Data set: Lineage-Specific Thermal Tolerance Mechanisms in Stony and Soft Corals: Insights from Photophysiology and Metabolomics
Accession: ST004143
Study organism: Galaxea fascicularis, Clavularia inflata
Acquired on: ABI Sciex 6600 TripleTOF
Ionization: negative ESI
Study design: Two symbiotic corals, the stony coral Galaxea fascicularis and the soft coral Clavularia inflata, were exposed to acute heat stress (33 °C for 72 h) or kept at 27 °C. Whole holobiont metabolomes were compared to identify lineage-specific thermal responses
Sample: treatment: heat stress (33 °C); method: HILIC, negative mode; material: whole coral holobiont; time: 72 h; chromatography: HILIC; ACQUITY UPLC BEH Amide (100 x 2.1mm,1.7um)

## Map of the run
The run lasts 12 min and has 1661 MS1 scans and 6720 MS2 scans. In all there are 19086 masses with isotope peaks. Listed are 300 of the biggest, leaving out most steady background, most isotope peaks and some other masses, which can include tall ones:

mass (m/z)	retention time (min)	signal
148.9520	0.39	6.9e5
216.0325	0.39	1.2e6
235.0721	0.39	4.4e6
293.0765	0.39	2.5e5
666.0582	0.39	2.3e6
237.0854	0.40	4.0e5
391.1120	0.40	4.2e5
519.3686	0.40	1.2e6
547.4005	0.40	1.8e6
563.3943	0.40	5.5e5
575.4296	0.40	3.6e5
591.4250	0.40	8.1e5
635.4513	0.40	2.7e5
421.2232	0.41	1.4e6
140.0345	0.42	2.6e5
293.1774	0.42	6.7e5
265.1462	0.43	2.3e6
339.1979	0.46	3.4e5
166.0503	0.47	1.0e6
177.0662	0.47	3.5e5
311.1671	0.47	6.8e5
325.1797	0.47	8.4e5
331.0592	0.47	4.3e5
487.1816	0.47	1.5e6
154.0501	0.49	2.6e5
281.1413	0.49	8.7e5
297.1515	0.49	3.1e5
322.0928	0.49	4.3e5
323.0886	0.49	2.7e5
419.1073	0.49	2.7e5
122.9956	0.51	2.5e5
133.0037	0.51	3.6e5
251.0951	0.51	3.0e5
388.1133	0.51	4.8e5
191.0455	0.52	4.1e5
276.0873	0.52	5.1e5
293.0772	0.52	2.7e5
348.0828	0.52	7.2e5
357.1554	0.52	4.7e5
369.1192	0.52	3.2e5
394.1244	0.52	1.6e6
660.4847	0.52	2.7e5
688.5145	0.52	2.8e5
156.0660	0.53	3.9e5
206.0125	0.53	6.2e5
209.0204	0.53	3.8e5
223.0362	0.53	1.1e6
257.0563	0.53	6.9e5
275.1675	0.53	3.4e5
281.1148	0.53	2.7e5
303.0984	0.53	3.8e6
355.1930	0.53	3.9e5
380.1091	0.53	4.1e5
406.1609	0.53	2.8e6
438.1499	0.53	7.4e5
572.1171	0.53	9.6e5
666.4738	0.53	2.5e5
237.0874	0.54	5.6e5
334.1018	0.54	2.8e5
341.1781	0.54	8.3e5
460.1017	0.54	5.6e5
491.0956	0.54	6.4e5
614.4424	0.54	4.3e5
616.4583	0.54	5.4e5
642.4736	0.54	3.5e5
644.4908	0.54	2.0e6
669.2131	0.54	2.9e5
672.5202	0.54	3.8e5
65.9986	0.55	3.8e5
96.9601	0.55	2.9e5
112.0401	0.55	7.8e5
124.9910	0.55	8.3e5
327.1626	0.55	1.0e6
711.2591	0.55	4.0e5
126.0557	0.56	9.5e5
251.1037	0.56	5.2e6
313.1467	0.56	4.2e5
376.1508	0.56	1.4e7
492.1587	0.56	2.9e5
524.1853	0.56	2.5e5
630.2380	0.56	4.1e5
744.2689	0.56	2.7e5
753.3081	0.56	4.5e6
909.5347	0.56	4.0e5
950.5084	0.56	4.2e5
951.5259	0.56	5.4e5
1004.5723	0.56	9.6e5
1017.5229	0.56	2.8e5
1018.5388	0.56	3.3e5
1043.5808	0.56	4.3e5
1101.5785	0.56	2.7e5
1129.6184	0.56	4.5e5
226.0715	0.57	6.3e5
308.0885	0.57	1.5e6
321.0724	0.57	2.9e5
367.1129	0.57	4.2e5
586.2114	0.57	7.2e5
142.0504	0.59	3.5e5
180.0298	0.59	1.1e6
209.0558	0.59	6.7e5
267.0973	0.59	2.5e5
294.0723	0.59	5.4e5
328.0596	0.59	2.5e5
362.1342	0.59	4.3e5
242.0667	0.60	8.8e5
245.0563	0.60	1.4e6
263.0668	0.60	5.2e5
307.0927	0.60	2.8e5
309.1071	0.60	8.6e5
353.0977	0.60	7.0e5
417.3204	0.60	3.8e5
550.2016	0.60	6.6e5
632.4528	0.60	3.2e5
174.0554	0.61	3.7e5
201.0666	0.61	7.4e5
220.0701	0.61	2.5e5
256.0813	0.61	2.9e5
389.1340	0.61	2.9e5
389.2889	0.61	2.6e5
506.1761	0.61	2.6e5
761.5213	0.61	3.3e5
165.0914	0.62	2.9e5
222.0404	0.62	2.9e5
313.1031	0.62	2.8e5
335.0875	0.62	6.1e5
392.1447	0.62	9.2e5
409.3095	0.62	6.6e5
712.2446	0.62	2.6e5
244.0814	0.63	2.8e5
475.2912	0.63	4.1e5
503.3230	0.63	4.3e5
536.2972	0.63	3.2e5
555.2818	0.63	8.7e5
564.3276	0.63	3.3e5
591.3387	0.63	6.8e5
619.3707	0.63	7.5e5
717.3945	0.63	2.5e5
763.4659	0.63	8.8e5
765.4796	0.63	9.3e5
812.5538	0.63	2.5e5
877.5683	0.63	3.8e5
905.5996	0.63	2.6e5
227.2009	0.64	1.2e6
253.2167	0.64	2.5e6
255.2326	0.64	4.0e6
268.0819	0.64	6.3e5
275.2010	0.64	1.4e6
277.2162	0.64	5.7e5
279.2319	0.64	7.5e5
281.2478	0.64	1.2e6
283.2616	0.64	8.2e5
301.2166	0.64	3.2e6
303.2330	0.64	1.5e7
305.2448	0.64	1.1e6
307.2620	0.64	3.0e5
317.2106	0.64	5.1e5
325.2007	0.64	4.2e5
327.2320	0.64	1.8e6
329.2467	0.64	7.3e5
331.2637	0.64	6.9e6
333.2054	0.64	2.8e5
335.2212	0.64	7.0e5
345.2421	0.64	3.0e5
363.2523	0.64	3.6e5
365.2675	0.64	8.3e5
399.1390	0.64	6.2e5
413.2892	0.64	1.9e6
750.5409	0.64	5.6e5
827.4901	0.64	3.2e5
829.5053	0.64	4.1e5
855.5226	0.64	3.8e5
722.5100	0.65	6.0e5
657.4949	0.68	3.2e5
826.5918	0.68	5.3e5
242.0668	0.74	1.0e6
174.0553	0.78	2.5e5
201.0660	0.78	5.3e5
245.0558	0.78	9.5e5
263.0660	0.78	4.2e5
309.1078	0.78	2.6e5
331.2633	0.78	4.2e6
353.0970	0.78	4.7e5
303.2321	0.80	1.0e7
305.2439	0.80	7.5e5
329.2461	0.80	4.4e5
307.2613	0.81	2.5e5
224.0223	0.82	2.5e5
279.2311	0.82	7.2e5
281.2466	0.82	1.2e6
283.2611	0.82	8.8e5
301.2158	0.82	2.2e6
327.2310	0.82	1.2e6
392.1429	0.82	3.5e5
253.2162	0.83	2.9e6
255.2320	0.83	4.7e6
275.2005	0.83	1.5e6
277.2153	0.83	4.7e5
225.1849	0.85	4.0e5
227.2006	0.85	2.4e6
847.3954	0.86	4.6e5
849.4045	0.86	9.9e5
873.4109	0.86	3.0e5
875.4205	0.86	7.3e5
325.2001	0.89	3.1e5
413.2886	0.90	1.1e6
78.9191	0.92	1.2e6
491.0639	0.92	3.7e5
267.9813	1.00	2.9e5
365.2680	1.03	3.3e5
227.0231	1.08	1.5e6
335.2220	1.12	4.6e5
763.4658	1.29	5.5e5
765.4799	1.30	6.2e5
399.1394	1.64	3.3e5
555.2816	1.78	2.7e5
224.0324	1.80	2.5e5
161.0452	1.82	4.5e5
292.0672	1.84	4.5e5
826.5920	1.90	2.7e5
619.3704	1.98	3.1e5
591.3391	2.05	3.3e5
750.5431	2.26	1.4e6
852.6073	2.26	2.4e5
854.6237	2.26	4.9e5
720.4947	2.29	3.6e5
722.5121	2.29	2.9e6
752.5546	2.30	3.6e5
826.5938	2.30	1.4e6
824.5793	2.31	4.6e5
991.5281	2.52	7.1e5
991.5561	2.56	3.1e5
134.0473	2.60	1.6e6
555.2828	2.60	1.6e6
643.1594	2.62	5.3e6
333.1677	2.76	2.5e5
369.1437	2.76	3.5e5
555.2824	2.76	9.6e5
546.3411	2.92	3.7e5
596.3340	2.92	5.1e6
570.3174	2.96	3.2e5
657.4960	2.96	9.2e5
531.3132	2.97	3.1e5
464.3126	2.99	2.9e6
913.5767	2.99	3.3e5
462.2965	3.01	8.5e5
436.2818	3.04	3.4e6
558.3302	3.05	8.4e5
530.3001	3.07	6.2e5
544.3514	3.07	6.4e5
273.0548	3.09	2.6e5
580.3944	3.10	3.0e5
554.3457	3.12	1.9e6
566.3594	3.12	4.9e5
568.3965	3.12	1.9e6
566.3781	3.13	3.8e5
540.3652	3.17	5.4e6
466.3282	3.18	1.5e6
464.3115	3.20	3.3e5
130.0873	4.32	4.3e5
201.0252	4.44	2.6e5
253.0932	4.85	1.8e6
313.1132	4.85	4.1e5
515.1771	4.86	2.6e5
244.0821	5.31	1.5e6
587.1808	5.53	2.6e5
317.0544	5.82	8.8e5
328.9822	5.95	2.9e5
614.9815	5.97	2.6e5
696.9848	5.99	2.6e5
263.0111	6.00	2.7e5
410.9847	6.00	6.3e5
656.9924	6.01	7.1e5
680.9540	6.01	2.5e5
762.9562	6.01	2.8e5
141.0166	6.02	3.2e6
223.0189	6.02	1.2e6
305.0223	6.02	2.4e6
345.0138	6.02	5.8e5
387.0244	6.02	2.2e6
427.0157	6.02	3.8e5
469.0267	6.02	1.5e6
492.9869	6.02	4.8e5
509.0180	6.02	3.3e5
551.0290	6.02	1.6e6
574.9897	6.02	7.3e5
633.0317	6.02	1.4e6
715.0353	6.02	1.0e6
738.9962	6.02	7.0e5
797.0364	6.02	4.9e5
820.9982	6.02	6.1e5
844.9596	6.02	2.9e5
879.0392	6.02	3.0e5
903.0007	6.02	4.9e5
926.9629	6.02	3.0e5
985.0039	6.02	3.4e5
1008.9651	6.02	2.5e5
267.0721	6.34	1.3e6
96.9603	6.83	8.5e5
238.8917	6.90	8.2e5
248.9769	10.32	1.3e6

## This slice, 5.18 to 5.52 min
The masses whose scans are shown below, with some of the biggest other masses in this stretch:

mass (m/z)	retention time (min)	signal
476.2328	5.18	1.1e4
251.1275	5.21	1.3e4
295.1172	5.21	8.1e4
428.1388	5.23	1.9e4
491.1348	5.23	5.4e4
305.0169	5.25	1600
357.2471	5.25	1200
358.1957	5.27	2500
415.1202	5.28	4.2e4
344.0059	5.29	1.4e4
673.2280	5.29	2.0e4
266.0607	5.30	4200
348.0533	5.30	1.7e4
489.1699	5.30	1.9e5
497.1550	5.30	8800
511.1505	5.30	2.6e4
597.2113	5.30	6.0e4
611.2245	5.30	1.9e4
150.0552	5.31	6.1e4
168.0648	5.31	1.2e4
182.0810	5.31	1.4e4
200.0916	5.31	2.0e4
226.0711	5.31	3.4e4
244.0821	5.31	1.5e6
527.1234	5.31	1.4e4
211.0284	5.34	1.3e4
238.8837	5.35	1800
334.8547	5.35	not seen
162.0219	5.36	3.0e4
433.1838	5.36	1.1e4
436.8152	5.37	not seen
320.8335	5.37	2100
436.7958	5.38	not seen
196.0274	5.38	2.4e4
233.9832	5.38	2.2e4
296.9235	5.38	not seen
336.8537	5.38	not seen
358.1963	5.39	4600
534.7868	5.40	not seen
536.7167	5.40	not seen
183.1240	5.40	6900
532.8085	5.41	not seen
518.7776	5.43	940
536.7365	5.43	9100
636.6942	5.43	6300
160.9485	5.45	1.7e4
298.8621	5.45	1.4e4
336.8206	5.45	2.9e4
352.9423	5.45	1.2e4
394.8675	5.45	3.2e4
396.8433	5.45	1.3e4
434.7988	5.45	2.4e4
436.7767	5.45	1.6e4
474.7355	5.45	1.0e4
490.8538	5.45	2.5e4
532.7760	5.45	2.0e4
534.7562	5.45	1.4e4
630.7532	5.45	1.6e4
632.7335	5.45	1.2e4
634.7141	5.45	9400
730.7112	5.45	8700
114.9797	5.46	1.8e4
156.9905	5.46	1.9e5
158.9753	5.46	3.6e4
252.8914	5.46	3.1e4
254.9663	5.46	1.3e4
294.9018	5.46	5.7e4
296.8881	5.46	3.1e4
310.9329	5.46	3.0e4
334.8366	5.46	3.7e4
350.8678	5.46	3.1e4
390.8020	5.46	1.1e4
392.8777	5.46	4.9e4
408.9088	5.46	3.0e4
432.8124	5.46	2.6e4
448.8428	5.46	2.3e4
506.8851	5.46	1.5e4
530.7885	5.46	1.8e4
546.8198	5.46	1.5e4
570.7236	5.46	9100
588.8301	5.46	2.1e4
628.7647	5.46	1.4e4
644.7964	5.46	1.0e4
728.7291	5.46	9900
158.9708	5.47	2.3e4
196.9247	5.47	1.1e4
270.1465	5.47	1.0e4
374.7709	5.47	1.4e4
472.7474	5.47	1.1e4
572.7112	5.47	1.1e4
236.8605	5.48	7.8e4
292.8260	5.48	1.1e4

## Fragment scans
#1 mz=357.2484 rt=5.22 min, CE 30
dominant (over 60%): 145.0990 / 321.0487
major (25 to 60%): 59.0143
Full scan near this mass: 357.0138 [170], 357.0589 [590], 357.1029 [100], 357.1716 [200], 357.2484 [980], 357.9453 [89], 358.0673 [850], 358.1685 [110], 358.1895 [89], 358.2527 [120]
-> Ion formula probably C17H33N4O4-. This scan alone may not settle the call. The spectrum may be mixed.
Possible structures for C17H34N4O4 [M-H]- (probability): VLK, CC(C)CC(NC(=O)C(N)C(C)C)C(=O)NC(CCCCN)C(=O)O: 21% | leucylvalyllysine, CC(C)CC(N)C(=O)NC(C(=O)NC(CCCCN)C(=O)O)C(C)C: 7% | none of these: 72%
Annotated peaks: 145.0990 C6H13N2O2- | 59.0143 C2H3O2-

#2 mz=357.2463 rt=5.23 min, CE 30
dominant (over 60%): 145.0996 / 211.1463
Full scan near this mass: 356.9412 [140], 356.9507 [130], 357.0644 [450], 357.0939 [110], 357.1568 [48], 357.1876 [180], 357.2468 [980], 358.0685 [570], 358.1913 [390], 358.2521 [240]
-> Ion formula probably C17H33N4O4-. This scan alone may not settle the call. The spectrum may be mixed.
Possible structures for C17H34N4O4 [M-H]- (probability): VLK, CC(C)CC(NC(=O)C(N)C(C)C)C(=O)NC(CCCCN)C(=O)O: 21% | leucylvalyllysine, CC(C)CC(N)C(=O)NC(C(=O)NC(CCCCN)C(=O)O)C(C)C: 7% | none of these: 72%
Annotated peaks: 211.1463 C11H19N2O2- | 145.0996 C6H13N2O2-

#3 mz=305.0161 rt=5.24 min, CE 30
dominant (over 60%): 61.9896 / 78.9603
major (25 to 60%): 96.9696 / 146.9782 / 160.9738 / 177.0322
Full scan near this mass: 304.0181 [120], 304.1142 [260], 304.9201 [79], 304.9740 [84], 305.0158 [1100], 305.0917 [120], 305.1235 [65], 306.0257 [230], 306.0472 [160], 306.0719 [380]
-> Ion formula probably C9H10N2O8P-. This scan alone may not settle the call.
Annotated peaks: 96.9696 H2O4P- | 78.9603 O3P-

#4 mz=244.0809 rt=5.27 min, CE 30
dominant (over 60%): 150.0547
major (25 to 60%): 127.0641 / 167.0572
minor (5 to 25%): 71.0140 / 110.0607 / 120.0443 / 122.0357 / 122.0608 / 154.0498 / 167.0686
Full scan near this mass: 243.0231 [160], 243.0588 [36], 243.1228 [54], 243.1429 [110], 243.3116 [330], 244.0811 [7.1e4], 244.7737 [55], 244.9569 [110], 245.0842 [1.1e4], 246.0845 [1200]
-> C10H14NO6-; most likely C10H15NO6 as [M-H]-. No structure assigned. This scan alone may not settle the call.
Possible structures for C10H15NO6 [M-H]- (probability): COC1CC2C(=O)NC(CO)(C(=O)O)C2(C)O1: 6% | Mycosporine glycine, COC1=C(NCC(=O)O)CC(O)(CO)CC1=O: 6% | none of these: 88%
Annotated peaks: 167.0572 C5H11O6- (C5H3N lost) | 154.0498 C7H8NO3- (C3H6O3 lost) | 150.0547 C8H8NO2- (C2H6O4 lost) | 122.0608 C7H8NO- | 120.0443 C7H6NO- | 110.0607 C6H8NO- | 71.0140 C3H3O2-

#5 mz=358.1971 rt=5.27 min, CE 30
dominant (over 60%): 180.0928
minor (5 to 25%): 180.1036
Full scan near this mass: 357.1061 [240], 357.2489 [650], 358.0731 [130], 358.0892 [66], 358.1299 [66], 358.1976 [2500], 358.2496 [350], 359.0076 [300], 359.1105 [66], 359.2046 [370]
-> Tentatively Glu-Val-Leu, CC(C)CC(NC(=O)C(NC(=O)C(N)CCC(=O)O)C(C)C)C(=O)O or a related isomer (C16H29N3O6, [M-H]-). This scan alone may not settle the call.
Possible structures for C16H29N3O6 [M-H]- (probability): Glu-Val-Leu, CC(C)CC(NC(=O)C(NC(=O)C(N)CCC(=O)O)C(C)C)C(=O)O: 9% | Glu-Val-Ile, CCC(C)C(NC(=O)C(NC(=O)C(N)CCC(=O)O)C(C)C)C(=O)O: 7% | none of these: 84%
Annotated peaks: 180.1036 C10H14NO2-

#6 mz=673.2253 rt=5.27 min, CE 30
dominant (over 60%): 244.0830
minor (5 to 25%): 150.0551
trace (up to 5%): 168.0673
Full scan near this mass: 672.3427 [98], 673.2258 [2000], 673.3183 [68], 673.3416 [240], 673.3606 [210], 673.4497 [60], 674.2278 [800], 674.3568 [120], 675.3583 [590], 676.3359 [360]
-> Ion formula probably C25H41N2O19-.
Annotated peaks: 244.0830 C10H14NO6- | 168.0673 C8H10NO3- | 150.0551 C8H8NO2-

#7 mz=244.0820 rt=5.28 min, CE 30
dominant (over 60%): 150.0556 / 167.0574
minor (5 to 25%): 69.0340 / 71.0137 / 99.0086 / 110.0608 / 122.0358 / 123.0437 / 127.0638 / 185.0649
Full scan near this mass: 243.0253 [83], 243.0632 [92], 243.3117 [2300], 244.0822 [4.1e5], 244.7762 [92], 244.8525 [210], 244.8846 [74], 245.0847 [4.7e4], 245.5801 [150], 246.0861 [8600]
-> C10H14NO6-; most likely C10H15NO6 as [M-H]-. No structure assigned.
Possible structures for C10H15NO6 [M-H]- (probability): COC1CC2C(=O)NC(CO)(C(=O)O)C2(C)O1: 7% | Mycosporine glycine, COC1=C(NCC(=O)O)CC(O)(CO)CC1=O: 6% | none of these: 87%
Annotated peaks: 167.0574 C5H11O6- (C5H3N lost) | 150.0556 C8H8NO2- (C2H6O4 lost) | 123.0437 C7H7O2- | 110.0608 C6H8NO- | 99.0086 C4H3O3- | 71.0137 C3H3O2- | 69.0340 C4H5O-

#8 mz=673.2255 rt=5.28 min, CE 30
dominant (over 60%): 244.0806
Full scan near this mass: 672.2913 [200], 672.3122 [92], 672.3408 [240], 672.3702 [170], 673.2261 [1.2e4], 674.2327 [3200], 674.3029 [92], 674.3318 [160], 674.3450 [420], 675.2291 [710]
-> Ion formula probably C25H41N2O19-. This scan alone may not settle the call.

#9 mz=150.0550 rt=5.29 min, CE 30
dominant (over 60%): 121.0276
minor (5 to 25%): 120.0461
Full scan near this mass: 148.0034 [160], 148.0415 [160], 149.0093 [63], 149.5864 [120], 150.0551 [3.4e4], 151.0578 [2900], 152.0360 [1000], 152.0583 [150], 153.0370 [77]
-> Appears at about the same time as scan 4, whose fragments include this mass, so it may be a piece broken off in the ion source. Going by this scan only: C8H8NO2-; most likely C8H9NO2 as [M-H]-. No structure assigned. This scan alone may not settle the call.
Annotated peaks: 121.0276 C7H5O2- (CH3N lost) | 120.0461 C7H6NO- (CH2O lost)

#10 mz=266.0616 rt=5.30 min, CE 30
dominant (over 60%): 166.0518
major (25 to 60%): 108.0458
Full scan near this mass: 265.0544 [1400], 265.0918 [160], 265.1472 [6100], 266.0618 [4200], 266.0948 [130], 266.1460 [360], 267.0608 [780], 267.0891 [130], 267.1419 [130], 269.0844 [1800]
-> C10H13NNaO6-; most likely C10H15NO6 as [M+Na-2H]-. No structure assigned. This ion alone may not settle the call.
Annotated peaks: 166.0518 C8H8NO3- | 108.0458 C6H6NO-

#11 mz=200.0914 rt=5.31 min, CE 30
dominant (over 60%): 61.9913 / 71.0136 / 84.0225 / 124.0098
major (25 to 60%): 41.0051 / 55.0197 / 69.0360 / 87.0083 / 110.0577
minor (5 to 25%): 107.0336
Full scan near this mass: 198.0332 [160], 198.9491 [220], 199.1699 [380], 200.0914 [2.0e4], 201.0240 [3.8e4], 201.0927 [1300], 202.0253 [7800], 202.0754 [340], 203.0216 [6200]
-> Ion formula C9H14NO4-; adduct and structure open. This scan alone may not settle the call.
Annotated peaks: 107.0336 C3H7O4- (C6H7N lost) | 87.0083 C3H3O3- | 71.0136 C3H3O2- | 69.0360 C4H5O- | 55.0197 C3H3O- | 41.0051 C2HO-

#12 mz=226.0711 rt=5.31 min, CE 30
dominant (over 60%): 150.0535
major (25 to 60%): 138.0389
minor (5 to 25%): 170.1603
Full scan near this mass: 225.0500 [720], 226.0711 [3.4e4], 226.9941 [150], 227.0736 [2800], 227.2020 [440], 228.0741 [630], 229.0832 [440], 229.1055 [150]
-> Ion formula probably C10H12NO5-. This ion alone may not settle the call.

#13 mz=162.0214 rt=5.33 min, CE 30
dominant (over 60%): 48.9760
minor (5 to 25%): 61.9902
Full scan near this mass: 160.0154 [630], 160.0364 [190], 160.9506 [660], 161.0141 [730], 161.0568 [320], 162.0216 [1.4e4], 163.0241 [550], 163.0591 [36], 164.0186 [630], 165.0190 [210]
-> Ion formula probably C5H8NO3S-. This scan alone may not settle the call.
Possible structures for C5H9NO3S [M-H]- (probability): 2-(methoxymethylideneamino)-3-sulfanylpropanoic acid, COC=NC(CS)C(=O)O: 10% | 3-acetyloxy-2-aminopropanethioic S-acid, CC(=O)OCC(N)C(=O)S: 4% | none of these: 86%
Annotated peaks: 48.9760 HOS-

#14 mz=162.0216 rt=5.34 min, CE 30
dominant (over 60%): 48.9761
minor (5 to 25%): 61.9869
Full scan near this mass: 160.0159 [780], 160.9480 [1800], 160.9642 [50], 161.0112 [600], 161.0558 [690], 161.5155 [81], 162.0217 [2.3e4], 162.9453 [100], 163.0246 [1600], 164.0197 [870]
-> Ion formula probably C5H8NO3S-. This scan alone may not settle the call.
Possible structures for C5H9NO3S [M-H]- (probability): 2-(methoxymethylideneamino)-3-sulfanylpropanoic acid, COC=NC(CS)C(=O)O: 10% | 3-acetyloxy-2-aminopropanethioic S-acid, CC(=O)OCC(N)C(=O)S: 4% | none of these: 86%
Annotated peaks: 48.9761 HOS-

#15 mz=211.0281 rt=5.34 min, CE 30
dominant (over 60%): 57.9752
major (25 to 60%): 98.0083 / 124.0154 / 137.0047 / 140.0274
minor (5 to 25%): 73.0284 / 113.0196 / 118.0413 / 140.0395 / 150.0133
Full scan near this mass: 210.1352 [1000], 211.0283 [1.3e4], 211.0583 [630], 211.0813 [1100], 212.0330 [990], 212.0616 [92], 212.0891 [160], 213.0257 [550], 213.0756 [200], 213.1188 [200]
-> C7H7N4O2S-; most likely C7H8N4O2S as [M-H]-. No structure assigned. This scan alone may not settle the call.
Annotated peaks: 150.0133 C6H4N3S- (CH3NO2 lost) | 140.0274 C5H6N3S- (C2HNO2 lost) | 124.0154 C4H2N3O2- (C3H5NS lost) | 118.0413 C6H4N3- (CH3NO2S lost) | 113.0196 C4H5N2S- (C3H2N2O2 lost) | 98.0083 C4H4NS- | 73.0284 C3H5O2- | 57.9752 CNS-

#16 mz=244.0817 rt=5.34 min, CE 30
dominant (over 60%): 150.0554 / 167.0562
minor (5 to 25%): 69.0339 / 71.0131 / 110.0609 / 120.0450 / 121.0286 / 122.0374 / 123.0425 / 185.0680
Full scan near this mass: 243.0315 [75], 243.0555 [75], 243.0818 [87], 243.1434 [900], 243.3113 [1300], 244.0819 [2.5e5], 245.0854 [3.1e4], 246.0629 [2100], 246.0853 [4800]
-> C10H14NO6-; most likely C10H15NO6 as [M-H]-. No structure assigned. This scan alone may not settle the call.
Possible structures for C10H15NO6 [M-H]- (probability): COC1CC2C(=O)NC(CO)(C(=O)O)C2(C)O1: 6% | Mycosporine glycine, COC1=C(NCC(=O)O)CC(O)(CO)CC1=O: 6% | none of these: 88%
Annotated peaks: 167.0562 C5H11O6- (C5H3N lost) | 150.0554 C8H8NO2- (C2H6O4 lost) | 121.0286 C7H5O2- | 120.0450 C7H6NO- | 110.0609 C6H8NO- | 71.0131 C3H3O2- | 69.0339 C4H5O-

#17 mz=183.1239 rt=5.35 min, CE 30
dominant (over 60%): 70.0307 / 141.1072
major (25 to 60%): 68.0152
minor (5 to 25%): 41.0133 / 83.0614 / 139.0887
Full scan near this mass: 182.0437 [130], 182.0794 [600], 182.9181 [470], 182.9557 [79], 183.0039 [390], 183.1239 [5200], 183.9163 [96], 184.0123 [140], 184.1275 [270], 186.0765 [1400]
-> Ion formula probably C8H15N4O-.
Possible structures for C8H16N4O [M-H]- (probability): N-[4-(diaminomethylideneamino)butyl]prop-2-enamide, C=CC(=O)NCCCCNC(=N)N (in silico): 15% | none of these: 85%
Annotated peaks: 139.0887 C7H11N2O- (CH4N2 lost) | 83.0614 C4H7N2- | 70.0307 C3H4NO- | 68.0152 C3H2NO-

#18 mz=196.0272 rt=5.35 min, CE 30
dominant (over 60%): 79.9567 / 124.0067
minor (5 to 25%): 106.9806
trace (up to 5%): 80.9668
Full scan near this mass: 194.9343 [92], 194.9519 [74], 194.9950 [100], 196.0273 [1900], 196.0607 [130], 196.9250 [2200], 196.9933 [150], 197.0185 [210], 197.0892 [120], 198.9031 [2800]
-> [M-H]- of C5H11NO5S, probably Tauropine, CC(NCCS(=O)(=O)O)C(=O)O. This scan alone may not settle the call.
Possible structures for C5H11NO5S [M-H]- (probability): Tauropine, CC(NCCS(=O)(=O)O)C(=O)O: 73% | none of these: 27%
Annotated peaks: 124.0067 C2H6NO3S- taurine | 106.9806 C2H3O3S- (C3H7NO2 lost) | 80.9668 HO3S-

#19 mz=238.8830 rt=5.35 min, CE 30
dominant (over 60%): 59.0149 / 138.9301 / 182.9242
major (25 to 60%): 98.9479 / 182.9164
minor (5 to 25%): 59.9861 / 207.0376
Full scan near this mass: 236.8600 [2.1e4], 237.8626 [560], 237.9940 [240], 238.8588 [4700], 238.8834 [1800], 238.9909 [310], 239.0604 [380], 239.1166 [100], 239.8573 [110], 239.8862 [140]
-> Likely inorganic or metal-containing ion. The spectrum may be mixed.

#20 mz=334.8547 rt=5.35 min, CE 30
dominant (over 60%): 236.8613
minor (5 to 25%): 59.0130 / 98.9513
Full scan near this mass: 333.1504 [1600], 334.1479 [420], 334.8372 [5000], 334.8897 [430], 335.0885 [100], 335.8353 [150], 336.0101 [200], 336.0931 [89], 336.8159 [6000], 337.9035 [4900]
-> Likely inorganic or metal-containing ion.

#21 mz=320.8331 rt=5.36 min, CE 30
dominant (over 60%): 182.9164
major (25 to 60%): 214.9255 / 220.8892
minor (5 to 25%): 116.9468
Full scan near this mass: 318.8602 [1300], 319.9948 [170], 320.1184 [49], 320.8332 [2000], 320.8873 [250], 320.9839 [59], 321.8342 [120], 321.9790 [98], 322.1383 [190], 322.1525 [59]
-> Likely inorganic or metal-containing ion.

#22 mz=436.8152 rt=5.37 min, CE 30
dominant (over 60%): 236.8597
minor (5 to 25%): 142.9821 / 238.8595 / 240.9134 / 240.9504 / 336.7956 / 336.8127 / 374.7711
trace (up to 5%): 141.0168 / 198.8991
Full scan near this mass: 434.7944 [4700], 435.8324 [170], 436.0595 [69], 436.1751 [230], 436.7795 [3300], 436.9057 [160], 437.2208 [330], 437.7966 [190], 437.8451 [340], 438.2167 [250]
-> Likely inorganic or metal-containing ion.

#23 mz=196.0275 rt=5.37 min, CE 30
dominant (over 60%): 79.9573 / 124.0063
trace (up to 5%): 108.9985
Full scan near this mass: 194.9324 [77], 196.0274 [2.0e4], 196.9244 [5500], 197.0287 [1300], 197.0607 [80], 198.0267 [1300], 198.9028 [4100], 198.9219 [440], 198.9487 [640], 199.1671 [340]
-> [M-H]- of C5H11NO5S, probably Tauropine, CC(NCCS(=O)(=O)O)C(=O)O. Likely class: Carboxylic acids and derivatives.
Possible structures for C5H11NO5S [M-H]- (probability): Tauropine, CC(NCCS(=O)(=O)O)C(=O)O: 78% | none of these: 22%
Annotated peaks: 124.0063 C2H6NO3S- taurine

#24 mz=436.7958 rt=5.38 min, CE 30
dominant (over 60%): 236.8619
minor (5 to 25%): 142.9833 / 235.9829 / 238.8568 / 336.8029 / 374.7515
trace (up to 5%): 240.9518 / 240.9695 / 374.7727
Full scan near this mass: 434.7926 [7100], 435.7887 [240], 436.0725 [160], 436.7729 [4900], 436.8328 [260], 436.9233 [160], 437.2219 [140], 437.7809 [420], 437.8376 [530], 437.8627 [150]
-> Likely inorganic or metal-containing ion.

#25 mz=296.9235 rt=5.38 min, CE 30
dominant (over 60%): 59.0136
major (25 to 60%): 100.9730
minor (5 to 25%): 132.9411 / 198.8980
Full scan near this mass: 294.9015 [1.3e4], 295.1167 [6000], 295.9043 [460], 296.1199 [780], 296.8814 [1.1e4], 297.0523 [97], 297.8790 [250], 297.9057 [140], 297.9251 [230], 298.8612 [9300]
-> Likely inorganic or metal-containing ion. This scan alone may not settle the call.

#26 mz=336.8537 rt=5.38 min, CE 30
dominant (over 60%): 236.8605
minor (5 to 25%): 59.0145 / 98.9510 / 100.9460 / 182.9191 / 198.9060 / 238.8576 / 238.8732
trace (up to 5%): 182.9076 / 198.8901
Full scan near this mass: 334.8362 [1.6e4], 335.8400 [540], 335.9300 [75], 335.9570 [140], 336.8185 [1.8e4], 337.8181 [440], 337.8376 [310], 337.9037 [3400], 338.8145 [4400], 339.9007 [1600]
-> Likely inorganic or metal-containing ion. This scan alone may not settle the call.

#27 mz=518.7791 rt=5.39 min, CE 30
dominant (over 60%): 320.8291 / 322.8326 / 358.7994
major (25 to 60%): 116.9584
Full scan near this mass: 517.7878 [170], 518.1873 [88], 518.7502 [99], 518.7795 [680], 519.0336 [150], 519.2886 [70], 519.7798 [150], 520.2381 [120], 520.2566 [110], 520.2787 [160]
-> Likely inorganic or metal-containing ion. This scan alone may not settle the call.

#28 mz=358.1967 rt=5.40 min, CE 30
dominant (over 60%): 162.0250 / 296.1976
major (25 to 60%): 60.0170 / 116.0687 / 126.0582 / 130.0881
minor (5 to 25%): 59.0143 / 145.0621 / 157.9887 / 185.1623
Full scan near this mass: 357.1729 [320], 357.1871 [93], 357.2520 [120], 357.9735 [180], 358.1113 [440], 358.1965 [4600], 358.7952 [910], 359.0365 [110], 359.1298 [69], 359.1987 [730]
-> Ion formula C16H28N3O6-; adduct and structure open. This scan alone may not settle the call. Some main peaks are unassigned, so the spectrum may be mixed.

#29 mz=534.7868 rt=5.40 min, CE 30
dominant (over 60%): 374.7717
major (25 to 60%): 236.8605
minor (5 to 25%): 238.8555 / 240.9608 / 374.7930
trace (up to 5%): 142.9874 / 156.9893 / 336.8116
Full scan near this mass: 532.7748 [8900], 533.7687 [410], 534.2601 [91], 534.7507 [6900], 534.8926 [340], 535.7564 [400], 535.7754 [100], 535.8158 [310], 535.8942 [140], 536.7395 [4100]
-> Likely inorganic or metal-containing ion.

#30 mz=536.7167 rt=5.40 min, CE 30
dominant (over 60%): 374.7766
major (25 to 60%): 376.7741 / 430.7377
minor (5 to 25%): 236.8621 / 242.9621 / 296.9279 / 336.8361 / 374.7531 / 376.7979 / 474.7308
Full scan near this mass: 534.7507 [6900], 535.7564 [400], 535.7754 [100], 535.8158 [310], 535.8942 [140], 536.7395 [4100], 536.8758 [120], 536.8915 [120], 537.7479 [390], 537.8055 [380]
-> Likely inorganic or metal-containing ion.

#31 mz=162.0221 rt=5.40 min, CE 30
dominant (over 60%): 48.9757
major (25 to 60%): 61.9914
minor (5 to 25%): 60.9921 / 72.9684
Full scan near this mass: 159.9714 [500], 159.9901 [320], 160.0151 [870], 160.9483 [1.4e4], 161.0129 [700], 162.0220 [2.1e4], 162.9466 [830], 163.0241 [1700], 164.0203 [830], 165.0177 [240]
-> Ion formula probably C5H8NO3S-. This scan alone may not settle the call.
Possible structures for C5H9NO3S [M-H]- (probability): 2-(methoxymethylideneamino)-3-sulfanylpropanoic acid, COC=NC(CS)C(=O)O: 10% | 3-acetyloxy-2-aminopropanethioic S-acid, CC(=O)OCC(N)C(=O)S: 4% | none of these: 86%
Annotated peaks: 60.9921 CHO3- | 48.9757 HOS-

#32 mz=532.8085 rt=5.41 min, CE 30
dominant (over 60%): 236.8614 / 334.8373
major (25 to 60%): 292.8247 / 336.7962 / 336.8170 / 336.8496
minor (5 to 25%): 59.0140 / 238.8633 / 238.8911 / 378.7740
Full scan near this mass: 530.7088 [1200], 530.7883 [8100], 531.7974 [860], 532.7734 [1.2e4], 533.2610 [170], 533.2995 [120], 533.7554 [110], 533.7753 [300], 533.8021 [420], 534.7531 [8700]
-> Likely inorganic or metal-containing ion.

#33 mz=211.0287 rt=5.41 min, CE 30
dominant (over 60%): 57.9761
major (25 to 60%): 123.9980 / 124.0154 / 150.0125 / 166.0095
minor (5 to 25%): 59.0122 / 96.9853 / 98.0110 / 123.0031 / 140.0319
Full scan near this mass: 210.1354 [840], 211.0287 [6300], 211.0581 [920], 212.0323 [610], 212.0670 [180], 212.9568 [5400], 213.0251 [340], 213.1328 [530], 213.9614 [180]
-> Ion formula probably C7H7N4O2S-.
Annotated peaks: 166.0095 C6H4N3OS- (CH3NO lost) | 150.0125 C6H4N3S- (CH3NO2 lost) | 124.0154 C4H2N3O2- (C3H5NS lost) | 123.9980 C4H2N3S- (C3H5NO2 lost) | 123.0031 C5H3N2S- (C2H4N2O2 lost) | 96.9853 C3HN2S- | 57.9761 CNS-

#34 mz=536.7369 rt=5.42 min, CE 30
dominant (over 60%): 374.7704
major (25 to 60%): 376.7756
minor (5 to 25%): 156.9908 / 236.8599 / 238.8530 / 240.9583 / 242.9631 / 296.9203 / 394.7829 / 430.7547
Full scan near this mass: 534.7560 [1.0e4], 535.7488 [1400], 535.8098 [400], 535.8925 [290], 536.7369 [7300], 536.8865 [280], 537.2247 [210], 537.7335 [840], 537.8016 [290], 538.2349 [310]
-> Likely inorganic or metal-containing ion.

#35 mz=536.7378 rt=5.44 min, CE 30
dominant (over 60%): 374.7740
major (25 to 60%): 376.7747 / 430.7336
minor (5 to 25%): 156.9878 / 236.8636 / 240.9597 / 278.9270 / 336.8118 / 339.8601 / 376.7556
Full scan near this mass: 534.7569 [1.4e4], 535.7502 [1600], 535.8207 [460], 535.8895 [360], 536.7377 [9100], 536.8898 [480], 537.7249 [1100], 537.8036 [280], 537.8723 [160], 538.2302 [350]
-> Likely inorganic or metal-containing ion.

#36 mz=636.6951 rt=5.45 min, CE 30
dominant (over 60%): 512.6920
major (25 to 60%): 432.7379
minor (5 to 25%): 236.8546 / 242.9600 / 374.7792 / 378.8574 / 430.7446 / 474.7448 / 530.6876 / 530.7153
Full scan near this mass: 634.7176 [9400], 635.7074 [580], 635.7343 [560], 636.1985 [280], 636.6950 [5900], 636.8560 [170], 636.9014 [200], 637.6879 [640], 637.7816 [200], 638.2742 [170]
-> Likely inorganic or metal-containing ion.

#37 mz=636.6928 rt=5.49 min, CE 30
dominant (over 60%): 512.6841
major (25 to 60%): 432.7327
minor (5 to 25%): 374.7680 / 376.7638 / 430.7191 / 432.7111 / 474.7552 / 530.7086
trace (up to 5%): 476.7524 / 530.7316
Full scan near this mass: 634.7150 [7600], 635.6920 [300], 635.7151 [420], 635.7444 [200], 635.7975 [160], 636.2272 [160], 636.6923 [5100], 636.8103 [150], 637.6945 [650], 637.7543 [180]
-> Likely inorganic or metal-containing ion.

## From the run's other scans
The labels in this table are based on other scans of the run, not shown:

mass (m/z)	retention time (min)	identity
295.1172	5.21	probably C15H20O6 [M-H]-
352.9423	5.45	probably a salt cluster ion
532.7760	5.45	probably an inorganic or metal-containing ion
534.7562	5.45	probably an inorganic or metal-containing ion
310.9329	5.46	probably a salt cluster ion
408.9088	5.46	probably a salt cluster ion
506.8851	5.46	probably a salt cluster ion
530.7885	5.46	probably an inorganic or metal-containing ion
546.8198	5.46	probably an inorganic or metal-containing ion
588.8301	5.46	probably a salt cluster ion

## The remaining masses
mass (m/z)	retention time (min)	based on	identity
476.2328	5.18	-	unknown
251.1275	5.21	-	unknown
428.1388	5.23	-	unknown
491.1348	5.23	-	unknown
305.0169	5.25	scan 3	tentatively C9H10N2O8P-
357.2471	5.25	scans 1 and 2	tentatively C17H33N4O4- (the spectrum may be mixed)
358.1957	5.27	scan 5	tentatively Glu-Val-Leu or an isomer, C16H29N3O6 [M-H]-
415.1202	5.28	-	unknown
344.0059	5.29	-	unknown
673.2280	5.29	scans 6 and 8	tentatively C25H41N2O19-
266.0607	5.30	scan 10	probably C10H15NO6 [M+Na-2H]-
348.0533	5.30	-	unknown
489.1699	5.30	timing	probably [2M-H]- of the molecule that gives 244.0821 (C10H15NO6)
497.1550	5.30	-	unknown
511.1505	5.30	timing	probably [2M+Na-2H]- of the molecule that gives 244.0821 (C10H15NO6)
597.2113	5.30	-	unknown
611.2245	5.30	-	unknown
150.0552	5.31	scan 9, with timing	C8H8NO2-, probably an in-source fragment of the molecule that gives 244.0821 (C10H15NO6)
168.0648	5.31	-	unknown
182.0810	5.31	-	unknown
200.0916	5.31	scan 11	probably C9H14NO4-
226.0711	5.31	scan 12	tentatively C10H12NO5-
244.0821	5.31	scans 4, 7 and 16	probably C10H15NO6 [M-H]-
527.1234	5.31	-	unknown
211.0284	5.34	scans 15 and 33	probably C7H8N4O2S [M-H]-
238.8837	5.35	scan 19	probably an inorganic or metal-containing ion
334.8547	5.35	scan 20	probably an inorganic or metal-containing ion (not in the survey scan, so doubtful)
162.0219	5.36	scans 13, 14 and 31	tentatively C5H8NO3S-
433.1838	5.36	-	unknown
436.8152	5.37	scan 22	probably an inorganic or metal-containing ion (not in the survey scan, so doubtful)
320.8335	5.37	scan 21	probably an inorganic or metal-containing ion
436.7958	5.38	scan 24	probably an inorganic or metal-containing ion (not in the survey scan, so doubtful)
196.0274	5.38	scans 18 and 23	likely Tauropine, C5H11NO5S [M-H]-
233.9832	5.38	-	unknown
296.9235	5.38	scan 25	probably an inorganic or metal-containing ion (not in the survey scan, so doubtful)
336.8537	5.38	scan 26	probably an inorganic or metal-containing ion (not in the survey scan, so doubtful)
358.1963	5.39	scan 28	probably C16H28N3O6- (the spectrum may be mixed)
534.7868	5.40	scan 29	probably an inorganic or metal-containing ion (not in the survey scan, so doubtful)
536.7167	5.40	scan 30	probably an inorganic or metal-containing ion (not in the survey scan, so doubtful)
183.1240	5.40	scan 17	tentatively C8H15N4O-
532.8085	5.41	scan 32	probably an inorganic or metal-containing ion (not in the survey scan, so doubtful)
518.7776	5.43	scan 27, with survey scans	probably an isotope peak of 516.7833
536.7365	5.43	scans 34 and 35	probably an inorganic or metal-containing ion
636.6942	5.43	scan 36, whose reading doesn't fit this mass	unknown
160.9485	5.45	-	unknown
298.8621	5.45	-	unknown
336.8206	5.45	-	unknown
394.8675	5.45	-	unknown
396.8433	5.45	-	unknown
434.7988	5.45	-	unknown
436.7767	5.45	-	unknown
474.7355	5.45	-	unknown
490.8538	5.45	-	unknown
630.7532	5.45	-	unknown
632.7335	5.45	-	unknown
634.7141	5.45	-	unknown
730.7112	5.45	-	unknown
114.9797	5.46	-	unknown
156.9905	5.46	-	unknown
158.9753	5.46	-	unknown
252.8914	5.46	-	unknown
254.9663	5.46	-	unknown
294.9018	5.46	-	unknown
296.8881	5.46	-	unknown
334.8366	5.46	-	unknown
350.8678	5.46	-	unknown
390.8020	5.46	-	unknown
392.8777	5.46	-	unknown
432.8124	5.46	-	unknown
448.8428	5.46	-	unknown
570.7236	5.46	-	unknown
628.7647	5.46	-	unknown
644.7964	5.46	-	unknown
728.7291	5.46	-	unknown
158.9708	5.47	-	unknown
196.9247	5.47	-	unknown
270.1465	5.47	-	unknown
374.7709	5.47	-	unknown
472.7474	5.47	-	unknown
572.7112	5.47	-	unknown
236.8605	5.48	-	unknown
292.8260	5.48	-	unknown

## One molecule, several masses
- At 5.31 min, 4 masses probably come from one molecule, C10H15NO6: 244.0821 [M-H]-, 489.1699 [2M-H]-, 511.1505 [2M+Na-2H]- and 150.0552 fragment.